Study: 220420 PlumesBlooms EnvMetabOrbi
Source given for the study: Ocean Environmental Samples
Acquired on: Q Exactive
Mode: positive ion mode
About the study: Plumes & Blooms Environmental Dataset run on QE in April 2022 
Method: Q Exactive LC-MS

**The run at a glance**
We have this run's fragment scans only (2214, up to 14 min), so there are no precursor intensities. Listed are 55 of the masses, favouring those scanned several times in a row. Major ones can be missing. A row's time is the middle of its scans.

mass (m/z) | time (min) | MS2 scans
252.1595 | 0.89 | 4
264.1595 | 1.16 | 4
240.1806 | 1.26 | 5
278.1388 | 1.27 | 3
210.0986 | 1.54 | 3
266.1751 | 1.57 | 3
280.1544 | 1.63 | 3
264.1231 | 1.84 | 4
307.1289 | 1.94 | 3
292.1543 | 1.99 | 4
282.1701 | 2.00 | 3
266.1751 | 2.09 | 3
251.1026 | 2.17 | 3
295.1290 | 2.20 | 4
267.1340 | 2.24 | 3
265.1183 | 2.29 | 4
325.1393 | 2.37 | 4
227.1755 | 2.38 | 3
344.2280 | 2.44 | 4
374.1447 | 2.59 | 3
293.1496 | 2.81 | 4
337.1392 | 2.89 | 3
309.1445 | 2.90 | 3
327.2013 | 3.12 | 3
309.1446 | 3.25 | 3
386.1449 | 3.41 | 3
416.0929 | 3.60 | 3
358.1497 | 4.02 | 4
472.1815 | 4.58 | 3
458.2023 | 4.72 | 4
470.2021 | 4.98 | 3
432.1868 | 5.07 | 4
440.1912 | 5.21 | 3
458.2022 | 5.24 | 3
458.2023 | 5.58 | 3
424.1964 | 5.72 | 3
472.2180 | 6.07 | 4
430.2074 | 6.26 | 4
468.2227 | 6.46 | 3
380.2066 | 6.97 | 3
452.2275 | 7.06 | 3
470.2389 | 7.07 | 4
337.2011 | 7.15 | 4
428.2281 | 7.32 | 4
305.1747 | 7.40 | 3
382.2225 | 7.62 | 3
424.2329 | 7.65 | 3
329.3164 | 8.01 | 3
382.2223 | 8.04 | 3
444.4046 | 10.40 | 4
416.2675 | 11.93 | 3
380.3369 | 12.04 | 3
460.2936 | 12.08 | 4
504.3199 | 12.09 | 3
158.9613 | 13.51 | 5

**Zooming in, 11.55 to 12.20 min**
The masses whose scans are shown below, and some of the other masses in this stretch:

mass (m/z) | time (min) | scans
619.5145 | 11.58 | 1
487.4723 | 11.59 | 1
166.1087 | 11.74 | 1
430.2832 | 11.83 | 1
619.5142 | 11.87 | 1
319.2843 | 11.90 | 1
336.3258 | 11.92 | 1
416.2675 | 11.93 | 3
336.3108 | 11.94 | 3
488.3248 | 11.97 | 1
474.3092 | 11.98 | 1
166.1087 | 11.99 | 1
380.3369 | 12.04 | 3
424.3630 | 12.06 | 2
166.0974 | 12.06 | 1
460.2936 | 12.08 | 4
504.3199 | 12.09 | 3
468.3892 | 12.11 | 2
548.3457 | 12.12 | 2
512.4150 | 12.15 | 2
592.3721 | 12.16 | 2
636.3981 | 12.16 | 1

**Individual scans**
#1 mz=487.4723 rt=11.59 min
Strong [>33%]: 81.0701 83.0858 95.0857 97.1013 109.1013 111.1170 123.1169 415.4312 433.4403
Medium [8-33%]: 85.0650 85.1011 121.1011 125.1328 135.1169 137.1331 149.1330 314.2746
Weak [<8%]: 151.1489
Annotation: Tentatively triacontane-1,3,27,29-tetrol, CC(O)CC(O)CCCCCCCCCCCCCCCCCCCCCCCC(O)CCO or a related isomer (C30H62O4, [M+H]+). (p = 0.51).
Peak formulas, by exact mass: 433.4403 = C30H57O+ (3 H2O lost); 415.4312 = C30H55+; 151.1489 = C11H19+; 149.1330 = C11H17+; 137.1331 = C10H17+; 135.1169 = C10H15+; 125.1328 = C9H17+; 123.1169 = C9H15+; 121.1011 = C9H13+; 111.1170 = C8H15+; 109.1013 = C8H13+; 97.1013 = C7H13+; 95.0857 = C7H11+; 85.1011 = C6H13+; 85.0650 = C5H9O+; 83.0858 = C6H11+; 81.0701 = C6H9+
Chance of each structure for C30H62O4 [M+H]+: triacontane-1,3,27,29-tetrol, CC(O)CC(O)CCCCCCCCCCCCCCCCCCCCCCCC(O)CCO: 14%; something else: 86%

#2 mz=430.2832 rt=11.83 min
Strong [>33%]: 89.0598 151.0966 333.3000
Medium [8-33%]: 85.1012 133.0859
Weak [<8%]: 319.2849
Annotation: [M+NH4]+ of C19H40O7S; probably 2-[2-(2-tridecoxyethoxy)ethoxy]ethyl hydrogen sulfate, CCCCCCCCCCCCCOCCOCCOCCOS(=O)(=O)O or a near isomer. (p = 0.72). Class: Organic sulfuric acids and derivatives.
Peak formulas, by exact mass: 333.3000 = C19H41O4+ (H3NO3S lost); 319.2849 = C18H39O4+; 151.0966 = C6H15O4+; 133.0859 = C6H13O3+; 89.0598 = C4H9O2+; 85.1012 = C6H13+

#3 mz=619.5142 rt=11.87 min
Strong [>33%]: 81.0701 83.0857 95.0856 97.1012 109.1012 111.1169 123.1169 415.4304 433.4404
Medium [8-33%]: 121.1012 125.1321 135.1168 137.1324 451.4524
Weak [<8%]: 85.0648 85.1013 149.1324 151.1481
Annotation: Ion C35H71O8+, likely [M+H]+ of C35H70O8; structure open. (p = 0.99).
Peak formulas, by exact mass: 451.4524 = C30H59O2+; 151.1481 = C11H19+; 149.1324 = C11H17+; 137.1324 = C10H17+; 135.1168 = C10H15+; 125.1321 = C9H17+; 123.1169 = C9H15+; 121.1012 = C9H13+; 111.1169 = C8H15+; 109.1012 = C8H13+; 97.1012 = C7H13+; 95.0856 = C7H11+; 85.1013 = C6H13+; 85.0648 = C5H9O+; 83.0857 = C6H11+; 81.0701 = C6H9+

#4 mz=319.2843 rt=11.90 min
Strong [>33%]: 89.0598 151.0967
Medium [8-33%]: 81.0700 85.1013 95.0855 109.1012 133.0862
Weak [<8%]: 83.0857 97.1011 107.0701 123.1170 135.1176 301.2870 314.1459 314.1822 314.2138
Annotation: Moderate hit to Triethylene Glycol Monododecyl Ether, CCCCCCCCCCCCOCCOCCOCCO; C18H38O4 as [M+H]+. The formula is firmer than the structure. The spectrum does not place double bonds or branches.
Peak formulas, by exact mass: 151.0967 = C6H15O4+; 107.0701 = C4H11O3+; 97.1011 = C7H13+; 85.1013 = C6H13+

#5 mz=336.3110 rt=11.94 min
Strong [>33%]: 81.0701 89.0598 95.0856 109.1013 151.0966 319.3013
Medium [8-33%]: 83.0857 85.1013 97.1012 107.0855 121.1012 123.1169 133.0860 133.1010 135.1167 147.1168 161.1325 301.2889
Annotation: Appears at about the same time as scan 4, and the two masses fit one molecule, C18H38O4, as [M+H]+ there and [M+NH4]+ here. [M+NH4]+ of C18H38O4; probably Triethylene Glycol Monododecyl Ether, CCCCCCCCCCCCOCCOCCOCCO or a near isomer. (p = 0.77).
Peak formulas, by exact mass: 161.1325 = C12H17+; 151.0966 = C6H15O4+; 147.1168 = C11H15+; 135.1167 = C10H15+; 133.1010 = C10H13+; 123.1169 = C9H15+; 121.1012 = C9H13+; 109.1013 = C8H13+; 107.0855 = C8H11+; 97.1012 = C7H13+; 95.0856 = C7H11+; 85.1013 = C6H13+; 83.0857 = C6H11+; 81.0701 = C6H9+

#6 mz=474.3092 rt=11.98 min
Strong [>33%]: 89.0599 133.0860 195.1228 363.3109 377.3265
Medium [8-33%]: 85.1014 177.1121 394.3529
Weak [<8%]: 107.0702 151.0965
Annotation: Neutral losses: SO3 to 394.3529. Low-mass fragments fit 151.0965 C6H15O4+, 133.0860 C6H13O3+, 89.0599 C4H9O2+, 85.1014 C6H13+. Commonly read as 133.0860 (polyethylene glycol unit), 89.0599 (polyethylene glycol unit), though other structures fit. Tentative formulas, best first: C23H45N3O5P+ 0.11.

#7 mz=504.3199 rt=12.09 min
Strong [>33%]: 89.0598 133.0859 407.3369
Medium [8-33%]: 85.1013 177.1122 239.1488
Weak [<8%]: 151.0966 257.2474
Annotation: Ion C22H50NO9S+, likely [M+NH4]+ of C22H46O9S; structure open. (p = 0.98). Class: Organic sulfuric acids and derivatives.
Peak formulas, by exact mass: 407.3369 = C22H47O6+ (H3NO3S lost); 257.2474 = C16H33O2+; 239.1488 = C10H23O6+; 177.1122 = C8H17O4+; 151.0966 = C6H15O4+; 133.0859 = C6H13O3+; 89.0598 = C4H9O2+; 85.1013 = C6H13+
Chance of each structure for C22H46O9S [M+NH4]+: C12-alkyl-5-ethoxy-sulfate, CCCCCCCCCCCCOCCOCCOCCOCCOCCOS(=O)(=O)O: 59%; something else: 41%

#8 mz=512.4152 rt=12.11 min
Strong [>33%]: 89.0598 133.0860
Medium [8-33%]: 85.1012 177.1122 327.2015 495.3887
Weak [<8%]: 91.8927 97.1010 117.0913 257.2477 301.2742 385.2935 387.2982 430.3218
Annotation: Level 3: related to the [M+NH4]+ ion of Polidocanol, CCCCCCCCCCCCOCCOCCOCCOCCOCCOCCOCCOCCOCCO, with -C4H8O2 (-88.0524 Da). Formula C26H54O8, [M+NH4]+. The link is tentative.
Peak formulas, by exact mass: 495.3887 = C26H55O8+ (NH3 lost); 327.2015 = C14H31O8+; 257.2477 = C16H33O2+; 177.1122 = C8H17O4+; 133.0860 = C6H13O3+; 117.0913 = C6H13O2+; 97.1010 = C7H13+; 89.0598 = C4H9O2+; 85.1012 = C6H13+

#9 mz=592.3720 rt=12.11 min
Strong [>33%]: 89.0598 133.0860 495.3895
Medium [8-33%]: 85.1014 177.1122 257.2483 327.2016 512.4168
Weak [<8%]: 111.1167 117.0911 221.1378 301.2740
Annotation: Ion C26H58NO11S+, likely [M+NH4]+ of C26H54O11S; structure open. (p = 0.96).
Peak formulas, by exact mass: 495.3895 = C26H55O8+ (H3NO3S lost); 327.2016 = C14H31O8+; 301.2740 = C18H37O3+; 257.2483 = C16H33O2+; 221.1378 = C10H21O5+; 177.1122 = C8H17O4+; 133.0860 = C6H13O3+; 117.0911 = C6H13O2+; 111.1167 = C8H15+; 89.0598 = C4H9O2+; 85.1014 = C6H13+
Chance of each structure for C26H54O11S [M+NH4]+: CCCCCCCCCCCCOCCOCCOCCOCCOCCOCCOCCOS(=O)(=O)O: 55%; something else: 45%

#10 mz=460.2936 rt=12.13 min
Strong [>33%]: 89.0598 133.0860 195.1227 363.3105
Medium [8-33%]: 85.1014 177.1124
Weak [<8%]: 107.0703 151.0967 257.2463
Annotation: Ion C20H46NO8S+, likely [M+NH4]+ of C20H42O8S; structure open. (p = 0.99).
Peak formulas, by exact mass: 363.3105 = C20H43O5+ (H3NO3S lost); 195.1227 = C8H19O5+; 177.1124 = C8H17O4+; 151.0967 = C6H15O4+; 133.0860 = C6H13O3+; 107.0703 = C4H11O3+; 89.0598 = C4H9O2+; 85.1014 = C6H13+

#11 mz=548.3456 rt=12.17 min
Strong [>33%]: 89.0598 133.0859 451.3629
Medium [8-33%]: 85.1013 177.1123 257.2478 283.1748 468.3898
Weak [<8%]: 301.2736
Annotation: Ion C24H54NO10S+, likely [M+NH4]+ of C24H50O10S; structure open. (p = 0.99).
Peak formulas, by exact mass: 451.3629 = C24H51O7+ (H3NO3S lost); 301.2736 = C18H37O3+; 283.1748 = C12H27O7+; 257.2478 = C16H33O2+; 177.1123 = C8H17O4+; 133.0859 = C6H13O3+; 89.0598 = C4H9O2+; 85.1013 = C6H13+
Chance of each structure for C24H50O10S [M+NH4]+: CCCCCCCCCCCCOCCOCCOCCOCCOCCOCCOS(=O)(=O)O: 58%; something else: 42%

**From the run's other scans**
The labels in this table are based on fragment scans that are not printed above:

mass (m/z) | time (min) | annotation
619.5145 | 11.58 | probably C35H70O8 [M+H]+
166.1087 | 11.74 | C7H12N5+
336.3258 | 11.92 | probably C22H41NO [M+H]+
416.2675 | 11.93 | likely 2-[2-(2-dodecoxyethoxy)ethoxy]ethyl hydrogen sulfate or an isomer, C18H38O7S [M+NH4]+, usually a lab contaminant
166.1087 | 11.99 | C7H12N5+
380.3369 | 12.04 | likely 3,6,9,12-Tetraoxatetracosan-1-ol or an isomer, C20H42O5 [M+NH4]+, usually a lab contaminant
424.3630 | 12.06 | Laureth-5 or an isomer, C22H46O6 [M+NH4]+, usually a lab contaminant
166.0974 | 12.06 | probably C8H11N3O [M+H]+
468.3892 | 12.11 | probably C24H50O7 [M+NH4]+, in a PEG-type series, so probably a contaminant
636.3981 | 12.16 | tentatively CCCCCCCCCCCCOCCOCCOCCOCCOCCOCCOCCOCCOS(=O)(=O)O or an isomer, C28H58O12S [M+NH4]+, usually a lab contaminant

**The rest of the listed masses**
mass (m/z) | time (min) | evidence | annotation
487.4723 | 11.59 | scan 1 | tentatively triacontane-1,3,27,29-tetrol or an isomer, C30H62O4 [M+H]+
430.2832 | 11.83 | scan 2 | likely 2-[2-(2-tridecoxyethoxy)ethoxy]ethyl hydrogen sulfate or an isomer, C19H40O7S [M+NH4]+, usually a lab contaminant
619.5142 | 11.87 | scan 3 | probably C35H70O8 [M+H]+
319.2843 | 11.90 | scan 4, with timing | probably [M+H]+ of the molecule that gives 336.3108 (likely Triethylene Glycol Monododecyl Ether or an isomer), usually a lab contaminant
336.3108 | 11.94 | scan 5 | likely Triethylene Glycol Monododecyl Ether or an isomer, C18H38O4 [M+NH4]+, usually a lab contaminant
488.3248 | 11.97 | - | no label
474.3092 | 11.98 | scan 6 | no label
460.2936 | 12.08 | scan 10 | probably C20H42O8S [M+NH4]+, in a PEG-type series, so probably a contaminant
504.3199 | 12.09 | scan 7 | probably C22H46O9S [M+NH4]+, in a PEG-type series, so probably a contaminant
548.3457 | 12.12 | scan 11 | probably C24H50O10S [M+NH4]+, in a PEG-type series, so probably a contaminant
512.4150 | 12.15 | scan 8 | probably C26H54O8 [M+NH4]+, in a PEG-type series, so probably a contaminant
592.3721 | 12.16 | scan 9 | probably C26H54O11S [M+NH4]+, in a PEG-type series, so probably a contaminant

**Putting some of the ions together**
- At 11.94 min, 2 masses probably come from one molecule, likely Triethylene Glycol Monododecyl Ether or an isomer (C18H38O4), usually a lab contaminant: 336.3108 [M+NH4]+ and 319.2843 [M+H]+.